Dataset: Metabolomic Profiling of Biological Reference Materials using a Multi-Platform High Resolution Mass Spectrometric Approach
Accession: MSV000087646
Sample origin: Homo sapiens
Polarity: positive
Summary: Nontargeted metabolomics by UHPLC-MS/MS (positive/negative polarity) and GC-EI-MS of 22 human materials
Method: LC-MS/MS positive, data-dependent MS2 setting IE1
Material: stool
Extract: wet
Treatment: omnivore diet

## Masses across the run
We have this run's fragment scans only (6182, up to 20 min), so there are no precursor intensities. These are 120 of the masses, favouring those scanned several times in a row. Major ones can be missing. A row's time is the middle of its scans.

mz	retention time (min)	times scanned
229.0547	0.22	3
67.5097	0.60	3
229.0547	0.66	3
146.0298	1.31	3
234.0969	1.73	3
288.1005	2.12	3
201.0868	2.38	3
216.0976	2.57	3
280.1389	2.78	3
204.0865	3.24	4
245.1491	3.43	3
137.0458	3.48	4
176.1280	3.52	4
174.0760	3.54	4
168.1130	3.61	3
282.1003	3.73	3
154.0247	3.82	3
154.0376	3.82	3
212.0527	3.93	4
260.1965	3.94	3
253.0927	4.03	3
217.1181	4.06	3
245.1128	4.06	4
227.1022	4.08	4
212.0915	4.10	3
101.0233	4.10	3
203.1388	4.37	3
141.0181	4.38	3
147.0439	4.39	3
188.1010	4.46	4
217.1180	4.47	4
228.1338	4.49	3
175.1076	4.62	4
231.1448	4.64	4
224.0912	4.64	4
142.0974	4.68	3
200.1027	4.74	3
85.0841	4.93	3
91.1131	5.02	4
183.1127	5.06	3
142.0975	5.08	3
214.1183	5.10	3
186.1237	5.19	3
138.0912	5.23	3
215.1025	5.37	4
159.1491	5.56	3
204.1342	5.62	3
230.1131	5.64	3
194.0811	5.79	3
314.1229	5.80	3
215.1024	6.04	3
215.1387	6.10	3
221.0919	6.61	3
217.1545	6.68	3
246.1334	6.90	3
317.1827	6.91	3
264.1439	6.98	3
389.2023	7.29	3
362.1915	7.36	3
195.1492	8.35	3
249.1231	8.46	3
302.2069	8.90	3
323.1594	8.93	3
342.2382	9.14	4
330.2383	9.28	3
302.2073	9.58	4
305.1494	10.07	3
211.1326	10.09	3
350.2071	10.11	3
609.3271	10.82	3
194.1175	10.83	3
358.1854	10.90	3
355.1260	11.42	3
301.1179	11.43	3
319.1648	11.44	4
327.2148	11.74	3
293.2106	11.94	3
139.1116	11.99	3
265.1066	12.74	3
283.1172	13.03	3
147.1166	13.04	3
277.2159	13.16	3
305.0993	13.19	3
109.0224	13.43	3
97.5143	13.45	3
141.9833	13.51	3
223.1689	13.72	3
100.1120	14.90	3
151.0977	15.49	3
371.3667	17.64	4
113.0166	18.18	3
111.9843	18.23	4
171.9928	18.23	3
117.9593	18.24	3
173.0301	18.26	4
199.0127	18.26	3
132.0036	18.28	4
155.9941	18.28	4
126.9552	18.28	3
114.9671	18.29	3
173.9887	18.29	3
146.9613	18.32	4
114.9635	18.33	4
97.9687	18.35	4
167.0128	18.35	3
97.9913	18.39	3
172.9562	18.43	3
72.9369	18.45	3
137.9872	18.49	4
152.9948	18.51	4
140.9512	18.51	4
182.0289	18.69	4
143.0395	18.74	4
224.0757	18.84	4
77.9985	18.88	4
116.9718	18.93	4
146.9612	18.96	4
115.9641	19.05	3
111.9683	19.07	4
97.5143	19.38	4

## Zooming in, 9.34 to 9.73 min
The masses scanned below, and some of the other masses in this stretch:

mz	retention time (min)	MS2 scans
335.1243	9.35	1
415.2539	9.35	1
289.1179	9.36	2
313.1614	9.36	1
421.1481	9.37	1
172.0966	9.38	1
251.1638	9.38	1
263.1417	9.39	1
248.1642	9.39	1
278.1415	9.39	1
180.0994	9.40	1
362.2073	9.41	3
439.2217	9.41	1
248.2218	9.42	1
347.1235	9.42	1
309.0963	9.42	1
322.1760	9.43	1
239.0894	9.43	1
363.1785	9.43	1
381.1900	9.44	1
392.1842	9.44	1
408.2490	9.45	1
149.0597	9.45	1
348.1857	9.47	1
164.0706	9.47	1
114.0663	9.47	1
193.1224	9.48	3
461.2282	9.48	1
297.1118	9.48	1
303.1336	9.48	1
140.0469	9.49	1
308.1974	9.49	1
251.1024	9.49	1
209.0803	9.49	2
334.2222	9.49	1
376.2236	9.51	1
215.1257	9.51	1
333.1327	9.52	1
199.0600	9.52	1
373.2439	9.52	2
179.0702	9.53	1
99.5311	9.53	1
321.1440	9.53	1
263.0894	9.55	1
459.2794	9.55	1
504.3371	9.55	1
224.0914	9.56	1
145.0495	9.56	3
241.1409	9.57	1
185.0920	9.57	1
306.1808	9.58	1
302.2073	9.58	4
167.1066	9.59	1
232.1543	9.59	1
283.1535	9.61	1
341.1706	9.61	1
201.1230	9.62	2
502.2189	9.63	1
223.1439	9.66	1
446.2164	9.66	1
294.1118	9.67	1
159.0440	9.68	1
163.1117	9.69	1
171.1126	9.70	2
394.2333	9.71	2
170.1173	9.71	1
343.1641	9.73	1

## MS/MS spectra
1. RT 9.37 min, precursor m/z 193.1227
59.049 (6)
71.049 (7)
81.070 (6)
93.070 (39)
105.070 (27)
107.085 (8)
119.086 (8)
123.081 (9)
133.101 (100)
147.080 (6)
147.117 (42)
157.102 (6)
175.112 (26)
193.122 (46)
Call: Losses from the precursor: H2O to 175.112, CH2O2 to 147.117, C2H4O2 to 133.101. Assigned product ions: 147.117 C11H15+, 133.101 C10H13+, 105.070 C8H9+, 93.070 C7H9+. Likely Jasmonic acid, CCC=CCC1C(=O)CCC1CC(=O)O or a close isomer (C12H18O3, [M+H-H2O]+).
Chance of each structure for C12H18O3 [M+H-H2O]+: Jasmonic acid, CCC=CCC1C(=O)CCC1CC(=O)O (18%); none of these (82%)

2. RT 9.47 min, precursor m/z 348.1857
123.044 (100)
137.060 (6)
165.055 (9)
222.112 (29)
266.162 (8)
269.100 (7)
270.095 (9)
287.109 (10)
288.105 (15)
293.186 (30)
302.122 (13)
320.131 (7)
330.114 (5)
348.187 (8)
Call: Fragments with one fitting formula: 137.060 C8H9O2+, 123.044 C7H7O2+. Formula: undetermined. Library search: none.

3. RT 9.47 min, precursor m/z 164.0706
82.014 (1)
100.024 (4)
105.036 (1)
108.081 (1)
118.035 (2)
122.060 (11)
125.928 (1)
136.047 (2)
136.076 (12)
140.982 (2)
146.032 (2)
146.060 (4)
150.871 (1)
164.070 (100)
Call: Losses from the precursor: H2O to 146.060, CO to 136.076, C2H2O to 122.060. Ion C9H10NO2+, likely [M+H]+ of C9H9NO2; structure open. A better scan would help confirm this.
Chance of each structure for C9H9NO2 [M+H]+: 7-Hydroxy-3,4-dihydrocarbostyril, O=C1CCc2ccc(O)cc2N1 (10%); O=C1CCc2cc(O)ccc2N1 (3%); O=C1CCc2cccc(O)c2N1 (3%); none of these (84%)

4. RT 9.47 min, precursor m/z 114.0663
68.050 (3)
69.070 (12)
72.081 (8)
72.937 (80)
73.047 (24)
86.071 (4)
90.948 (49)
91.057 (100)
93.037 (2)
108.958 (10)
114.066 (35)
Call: Ion formula probably C4H8N3O+. This spectrum alone may not be enough to confirm it. Much of the strong signal is not assigned to this ion.

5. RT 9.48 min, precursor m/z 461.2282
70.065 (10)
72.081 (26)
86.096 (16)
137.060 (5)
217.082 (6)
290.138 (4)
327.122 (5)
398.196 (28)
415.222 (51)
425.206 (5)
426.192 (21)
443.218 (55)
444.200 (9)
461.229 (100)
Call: Assigned product ions: 443.218 C24H31N2O6+, 415.222 C23H31N2O5+, 398.196 C23H28NO5+. Ion C24H33N2O7+, likely [M+H]+ of C24H32N2O7; structure open.

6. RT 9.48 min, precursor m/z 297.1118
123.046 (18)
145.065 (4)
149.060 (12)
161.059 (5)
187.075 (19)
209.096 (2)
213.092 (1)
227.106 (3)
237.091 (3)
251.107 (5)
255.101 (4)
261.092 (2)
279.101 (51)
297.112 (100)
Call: Fragments: 279.101 C18H15O3+, 255.101 C16H15O3+, 251.107 C17H15O2+, 187.075 C12H11O2+, 161.059 C10H9O2+, 149.060 C9H9O2+. Composition C18H17O4+; not identified further.

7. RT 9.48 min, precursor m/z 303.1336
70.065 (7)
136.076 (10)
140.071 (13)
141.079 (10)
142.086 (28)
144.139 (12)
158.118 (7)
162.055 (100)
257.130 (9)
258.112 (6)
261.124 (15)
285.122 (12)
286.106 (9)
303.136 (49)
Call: Assigned ions: 162.055 C9H8NO2+, 142.086 C7H12NO2+. Composition C16H19N2O4+; not identified further.

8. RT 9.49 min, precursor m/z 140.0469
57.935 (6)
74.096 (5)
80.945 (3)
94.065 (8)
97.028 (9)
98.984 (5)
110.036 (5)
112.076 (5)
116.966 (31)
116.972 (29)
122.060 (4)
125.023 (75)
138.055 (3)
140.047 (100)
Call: Ion formula probably C5H11KNO+. Another ion of the same compound would help confirm this.

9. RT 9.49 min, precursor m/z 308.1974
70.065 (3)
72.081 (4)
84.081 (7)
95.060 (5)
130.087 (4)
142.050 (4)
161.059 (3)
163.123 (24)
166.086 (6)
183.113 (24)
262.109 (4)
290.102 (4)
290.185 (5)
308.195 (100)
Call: Tentative formulas, best first: C16H26N3O3+ 0.54. Top candidate: [M+H]+ of C16H25N3O3. Under C16H26N3O3+: fragment formulas: 183.113 C9H15N2O2+, 163.123 C10H15N2+. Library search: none.

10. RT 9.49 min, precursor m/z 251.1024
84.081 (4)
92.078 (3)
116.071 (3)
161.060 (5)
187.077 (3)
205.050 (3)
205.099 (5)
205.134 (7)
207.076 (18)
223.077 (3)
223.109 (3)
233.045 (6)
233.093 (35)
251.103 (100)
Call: Losses from the precursor: H2O to 233.093. Assigned product ions: 233.093 C12H13N2O3+, 207.076 C10H11N2O3+, 205.050 C11H9O4+, 161.060 C10H9O2+, 116.071 C5H10NO2+, 84.081 C5H10N+. Ion C12H15N2O4+, likely [M+H]+ of C12H14N2O4; structure open.

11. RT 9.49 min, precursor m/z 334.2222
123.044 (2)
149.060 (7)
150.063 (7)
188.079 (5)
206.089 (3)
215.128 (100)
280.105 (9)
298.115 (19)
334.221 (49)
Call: Tentative formulas, best first: C16H32NO6+ 0.55. Under C16H32NO6+: fragment formulas: 215.128 C11H19O4+, 149.060 C9H9O2+. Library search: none.

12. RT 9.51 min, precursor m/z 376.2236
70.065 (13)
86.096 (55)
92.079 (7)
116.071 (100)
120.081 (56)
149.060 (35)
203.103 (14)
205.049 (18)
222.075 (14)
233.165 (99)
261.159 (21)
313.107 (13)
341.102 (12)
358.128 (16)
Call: Assigned product ions: 233.165 C14H21N2O+, 120.081 C8H10N+, 116.071 C5H10NO2+. [M+H]+ of C20H29N3O4; a weak lead is Leu-Phe-Pro, CC(C)CC(N)C(=O)NC(Cc1ccccc1)C(=O)N1CCCC1C(=O)O or something close to it.
Chance of each structure for C20H29N3O4 [M+H]+: Leu-Phe-Pro, CC(C)CC(N)C(=O)NC(Cc1ccccc1)C(=O)N1CCCC1C(=O)O (25%); Ile-Phe-Pro, CCC(C)C(N)C(=O)NC(Cc1ccccc1)C(=O)N1CCCC1C(=O)O (9%); Phe-Leu-Pro, CC(C)CC(NC(=O)C(N)Cc1ccccc1)C(=O)N1CCCC1C(=O)O (4%); Phe-Ile-Pro, CCC(C)C(NC(=O)C(N)Cc1ccccc1)C(=O)N1CCCC1C(=O)O (4%); none of these (58%)

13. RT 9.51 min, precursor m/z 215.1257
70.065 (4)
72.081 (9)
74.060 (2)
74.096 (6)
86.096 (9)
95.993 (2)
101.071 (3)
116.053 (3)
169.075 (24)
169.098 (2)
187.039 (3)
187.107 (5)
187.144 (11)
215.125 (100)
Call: Fragments with one fitting formula: 169.098 C8H13N2O2+, 86.096 C5H12N+, 74.096 C4H12N+, 72.081 C4H10N+, 70.065 C4H8N+. Often a marker: 86.096 (leucine or isoleucine immonium), 70.065 (proline immonium); isomers are possible. Formula: undetermined. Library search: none.

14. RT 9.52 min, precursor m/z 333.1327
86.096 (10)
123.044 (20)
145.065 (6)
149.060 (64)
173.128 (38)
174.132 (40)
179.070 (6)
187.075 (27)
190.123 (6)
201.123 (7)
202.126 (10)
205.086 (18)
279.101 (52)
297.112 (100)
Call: Losses from the precursor: 2 H2O to 297.112, 3 H2O to 279.101, C6H10O4 to 187.075. Ion formula probably C18H21O6+. A better scan would help confirm this.

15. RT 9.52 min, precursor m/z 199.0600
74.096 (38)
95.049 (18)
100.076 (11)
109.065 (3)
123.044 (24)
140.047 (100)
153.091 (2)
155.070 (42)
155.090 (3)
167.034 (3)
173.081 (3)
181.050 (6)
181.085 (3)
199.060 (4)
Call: Assigned product ions: 181.050 C9H9O4+, 155.070 C8H11O3+, 123.044 C7H7O2+, 95.049 C6H7O+. Putatively Syringic acid (C9H10O5, [M+H]+): COc1cc(C(=O)O)cc(OC)c1O. (Benzenoids > Benzene and substituted derivatives)

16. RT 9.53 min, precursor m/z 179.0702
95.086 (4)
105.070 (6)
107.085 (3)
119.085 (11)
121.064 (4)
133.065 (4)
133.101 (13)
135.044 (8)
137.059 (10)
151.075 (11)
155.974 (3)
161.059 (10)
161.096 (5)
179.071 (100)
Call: Losses from the precursor: H2O to 161.059, CO to 151.075, C2H2O to 137.059, C2H2O3 to 105.070. Ion C10H11O3+, likely [M+H]+ of C10H10O3; structure open.

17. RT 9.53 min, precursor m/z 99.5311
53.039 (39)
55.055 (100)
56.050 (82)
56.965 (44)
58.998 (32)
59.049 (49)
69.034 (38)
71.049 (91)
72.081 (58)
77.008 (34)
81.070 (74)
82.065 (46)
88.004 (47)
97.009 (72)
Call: Formula: undetermined. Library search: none.

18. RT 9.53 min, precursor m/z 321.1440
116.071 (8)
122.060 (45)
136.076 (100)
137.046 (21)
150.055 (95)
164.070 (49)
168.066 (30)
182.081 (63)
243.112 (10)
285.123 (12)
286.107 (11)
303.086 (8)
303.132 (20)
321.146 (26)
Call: Losses from the precursor: H2O + NH3 to 286.107, 2 H2O to 285.123. Ion formula probably C16H21N2O5+. A better scan would help confirm this.

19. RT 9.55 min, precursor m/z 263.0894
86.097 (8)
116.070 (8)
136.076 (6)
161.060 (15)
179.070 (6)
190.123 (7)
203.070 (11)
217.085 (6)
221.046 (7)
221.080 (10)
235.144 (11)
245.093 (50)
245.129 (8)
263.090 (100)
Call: Losses from the precursor: C2H2O to 221.080, CH2O2 to 217.085. Fragments with one fitting formula: 116.070 C5H10NO2+, 86.097 C5H12N+. Often a marker: 86.097 (leucine or isoleucine immonium); isomers are possible. Formula: undetermined. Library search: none.

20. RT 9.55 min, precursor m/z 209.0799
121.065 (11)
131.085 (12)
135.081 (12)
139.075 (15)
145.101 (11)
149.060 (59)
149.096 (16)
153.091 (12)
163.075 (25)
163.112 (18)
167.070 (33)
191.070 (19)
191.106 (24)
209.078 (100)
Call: Losses from the precursor: H2O to 191.070, C2H2O to 167.070, CH2O2 to 163.075, C2H4O2 to 149.060. Tentative formulas, best first: C11H13O4+ 0.88. Under C11H13O4+: fragments: 167.070 C9H11O3+, 149.060 C9H9O2+. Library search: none. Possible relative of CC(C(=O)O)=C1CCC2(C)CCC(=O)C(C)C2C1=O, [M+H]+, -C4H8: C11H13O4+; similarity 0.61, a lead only.

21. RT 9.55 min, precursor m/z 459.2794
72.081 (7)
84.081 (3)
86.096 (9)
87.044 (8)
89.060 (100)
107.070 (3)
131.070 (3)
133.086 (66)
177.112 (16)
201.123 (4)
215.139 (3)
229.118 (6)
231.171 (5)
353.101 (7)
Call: Fragment formulas: 177.112 C8H17O4+, 133.086 C6H13O3+, 89.060 C4H9O2+. [M+H]+ of C20H42O11, probably decaethylene glycol, OCCOCCOCCOCCOCCOCCOCCOCCOCCOCCO. Class: Organooxygen compounds.
Chance of each structure for C20H42O11 [M+H]+: decaethylene glycol, OCCOCCOCCOCCOCCOCCOCCOCCOCCOCCO (88%); none of these (12%)

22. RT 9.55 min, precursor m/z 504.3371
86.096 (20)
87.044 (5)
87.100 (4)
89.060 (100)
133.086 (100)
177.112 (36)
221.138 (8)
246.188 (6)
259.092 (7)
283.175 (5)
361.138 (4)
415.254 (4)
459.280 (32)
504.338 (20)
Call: Losses from the precursor: C2H7N to 459.280. Fragment formulas: 459.280 C20H43O11+, 221.138 C10H21O5+, 177.112 C8H17O4+, 133.086 C6H13O3+, 89.060 C4H9O2+, 87.044 C4H7O2+. Tentatively CCOCCOCCOCCOCCOCCOCCOCCOCCOCCOCCO (C22H46O11, [M+NH4]+). Class: Organooxygen compounds.
Chance of each structure for C22H46O11 [M+NH4]+: CCOCCOCCOCCOCCOCCOCCOCCOCCOCCOCCO (62%); OCCOCCOCCOCCOCCCCOCCOCCOCCOCCOCCO (3%); none of these (35%)

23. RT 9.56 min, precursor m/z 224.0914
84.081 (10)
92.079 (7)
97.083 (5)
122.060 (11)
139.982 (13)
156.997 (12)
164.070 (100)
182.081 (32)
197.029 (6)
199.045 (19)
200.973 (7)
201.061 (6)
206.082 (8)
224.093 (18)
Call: Assigned product ions: 206.082 C11H12NO3+, 182.081 C9H12NO3+, 164.070 C9H10NO2+, 122.060 C7H8NO+, 84.081 C5H10N+. Composition C11H14NO4+; not identified further.

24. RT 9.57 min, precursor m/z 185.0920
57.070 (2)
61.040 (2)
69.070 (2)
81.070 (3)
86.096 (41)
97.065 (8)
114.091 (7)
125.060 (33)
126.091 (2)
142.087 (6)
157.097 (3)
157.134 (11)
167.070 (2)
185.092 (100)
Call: Losses from the precursor: HNCO to 142.087. Fragments: 125.060 C7H9O2+, 97.065 C6H9O+, 86.096 C5H12N+. [M+H]+ of C8H12N2O3, probably barbital, CCC1(CC)C(=O)NC(=O)NC1=O. Class: Diazines.
Chance of each structure for C8H12N2O3 [M+H]+: barbital, CCC1(CC)C(=O)NC(=O)NC1=O (87%); 5-(2-methylpropyl)-1,3-diazinane-2,4,6-trione, CC(C)CC1C(=O)NC(=O)NC1=O (4%); none of these (9%)

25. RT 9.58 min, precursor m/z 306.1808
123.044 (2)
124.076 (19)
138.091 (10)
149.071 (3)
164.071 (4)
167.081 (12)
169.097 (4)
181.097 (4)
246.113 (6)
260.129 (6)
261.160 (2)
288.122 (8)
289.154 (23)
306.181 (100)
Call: Assigned product ions: 289.154 C16H21N2O3+, 124.076 C7H10NO+. Composition C16H24N3O3+; not identified further.

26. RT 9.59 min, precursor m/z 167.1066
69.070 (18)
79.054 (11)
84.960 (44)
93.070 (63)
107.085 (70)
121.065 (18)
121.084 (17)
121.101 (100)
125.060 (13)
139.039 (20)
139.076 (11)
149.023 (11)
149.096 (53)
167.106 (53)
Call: Assigned product ions: 121.101 C9H13+, 107.085 C8H11+. Composition C10H15O2+; not identified further.

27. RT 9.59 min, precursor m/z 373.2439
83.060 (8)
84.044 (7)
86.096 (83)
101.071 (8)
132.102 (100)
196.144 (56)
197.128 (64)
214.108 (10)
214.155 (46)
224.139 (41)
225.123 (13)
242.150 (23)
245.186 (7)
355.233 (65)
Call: Losses from the precursor: H2O to 355.233. Assigned ions: 132.102 C6H14NO2+, 86.096 C5H12N+. Ion C17H33N4O5+, likely [M+H]+ of C17H32N4O5; structure open.
Chance of each structure for C17H32N4O5 [M+H]+: Gln-Ile-Leu, CCC(C)C(NC(=O)C(N)CCC(N)=O)C(=O)NC(CC(C)C)C(=O)O (13%); Gln-Leu-Leu, CC(C)CC(NC(=O)C(CC(C)C)NC(=O)C(N)CCC(N)=O)C(=O)O (12%); Gln-Leu-Ile, CCC(C)C(NC(=O)C(CC(C)C)NC(=O)C(N)CCC(N)=O)C(=O)O (8%); Gln-Ile-Ile, CCC(C)C(NC(=O)C(NC(=O)C(N)CCC(N)=O)C(C)CC)C(=O)O (6%); none of these (61%)

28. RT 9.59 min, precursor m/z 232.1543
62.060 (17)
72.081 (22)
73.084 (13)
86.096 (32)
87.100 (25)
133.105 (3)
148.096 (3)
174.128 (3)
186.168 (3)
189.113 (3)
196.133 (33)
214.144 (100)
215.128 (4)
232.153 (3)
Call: Composition C11H22NO4+; not identified further.

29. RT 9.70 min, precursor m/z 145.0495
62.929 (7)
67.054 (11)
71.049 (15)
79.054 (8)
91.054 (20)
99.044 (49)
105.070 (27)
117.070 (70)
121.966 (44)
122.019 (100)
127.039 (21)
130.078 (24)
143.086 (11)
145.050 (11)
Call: Losses from the precursor: H2O to 127.039, CH2O2 to 99.044, C2H2O3 to 71.049. Peaks explained: 127.039 C6H7O3+, 99.044 C5H7O2+, 71.049 C4H7O+, 67.054 C5H7+. Composition C6H9O4+; not identified further.

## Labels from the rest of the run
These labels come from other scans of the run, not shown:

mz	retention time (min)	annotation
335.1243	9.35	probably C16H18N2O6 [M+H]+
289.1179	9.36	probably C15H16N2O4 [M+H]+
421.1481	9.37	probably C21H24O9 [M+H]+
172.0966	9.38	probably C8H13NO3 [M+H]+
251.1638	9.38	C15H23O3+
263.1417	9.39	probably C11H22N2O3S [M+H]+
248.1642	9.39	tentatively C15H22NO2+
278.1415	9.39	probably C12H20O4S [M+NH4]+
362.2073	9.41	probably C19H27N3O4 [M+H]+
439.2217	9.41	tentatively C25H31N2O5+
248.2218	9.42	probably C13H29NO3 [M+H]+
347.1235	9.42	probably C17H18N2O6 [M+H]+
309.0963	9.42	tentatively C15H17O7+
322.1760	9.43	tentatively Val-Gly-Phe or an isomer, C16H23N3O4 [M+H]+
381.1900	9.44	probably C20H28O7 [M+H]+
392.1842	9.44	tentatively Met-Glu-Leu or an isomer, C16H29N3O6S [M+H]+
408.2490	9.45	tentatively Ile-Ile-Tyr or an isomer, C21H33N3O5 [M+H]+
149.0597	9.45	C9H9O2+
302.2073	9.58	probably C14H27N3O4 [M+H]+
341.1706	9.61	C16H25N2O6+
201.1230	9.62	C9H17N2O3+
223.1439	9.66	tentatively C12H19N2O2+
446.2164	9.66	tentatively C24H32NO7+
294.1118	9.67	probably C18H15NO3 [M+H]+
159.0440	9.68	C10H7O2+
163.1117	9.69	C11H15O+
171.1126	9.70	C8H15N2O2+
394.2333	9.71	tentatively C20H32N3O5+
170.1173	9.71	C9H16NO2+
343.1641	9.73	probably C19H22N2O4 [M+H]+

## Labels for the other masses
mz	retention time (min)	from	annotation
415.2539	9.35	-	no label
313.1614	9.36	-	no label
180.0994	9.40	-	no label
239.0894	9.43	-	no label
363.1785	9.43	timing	probably [M+H-H2O]+ of the molecule that gives 381.1900 (C20H28O7)
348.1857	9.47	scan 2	no label
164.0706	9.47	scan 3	probably C9H9NO2 [M+H]+
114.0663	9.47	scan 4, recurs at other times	tentatively C4H8N3O+ (the spectrum may be mixed) (perhaps background, or a peak's tail)
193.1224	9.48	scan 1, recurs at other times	likely Jasmonic acid or an isomer, C12H18O3 [M+H-H2O]+ (perhaps background, or a peak's tail)
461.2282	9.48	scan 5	probably C24H32N2O7 [M+H]+
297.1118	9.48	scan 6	C18H17O4+
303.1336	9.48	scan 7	C16H19N2O4+
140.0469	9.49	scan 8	tentatively C5H11KNO+
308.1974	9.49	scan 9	no label
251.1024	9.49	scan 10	probably C12H14N2O4 [M+H]+
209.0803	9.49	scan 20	no label
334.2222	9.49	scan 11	no label
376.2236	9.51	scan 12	tentatively Leu-Phe-Pro or an isomer, C20H29N3O4 [M+H]+
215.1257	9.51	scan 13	no label
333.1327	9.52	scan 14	tentatively C18H21O6+
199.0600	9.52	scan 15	putatively Syringic acid, C9H10O5 [M+H]+
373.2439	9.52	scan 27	probably C17H32N4O5 [M+H]+
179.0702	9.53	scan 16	probably C10H10O3 [M+H]+
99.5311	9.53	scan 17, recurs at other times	no label (perhaps background, or a peak's tail)
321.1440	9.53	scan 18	tentatively C16H21N2O5+
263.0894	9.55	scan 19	no label
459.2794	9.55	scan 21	likely decaethylene glycol, C20H42O11 [M+H]+, usually a lab contaminant
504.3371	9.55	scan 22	tentatively CCOCCOCCOCCOCCOCCOCCOCCOCCOCCOCCO, C22H46O11 [M+NH4]+, usually a lab contaminant
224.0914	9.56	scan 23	C11H14NO4+
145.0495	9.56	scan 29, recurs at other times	probably C6H9O4+ (perhaps background, or a peak's tail)
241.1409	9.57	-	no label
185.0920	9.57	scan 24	likely barbital, C8H12N2O3 [M+H]+
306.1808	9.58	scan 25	C16H24N3O3+
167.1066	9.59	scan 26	C10H15O2+
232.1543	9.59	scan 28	C11H22NO4+
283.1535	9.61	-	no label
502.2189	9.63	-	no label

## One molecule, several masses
- At 9.44 min, 2 masses probably come from one molecule, C20H28O7: 381.1900 [M+H]+ and 363.1785 [M+H-H2O]+.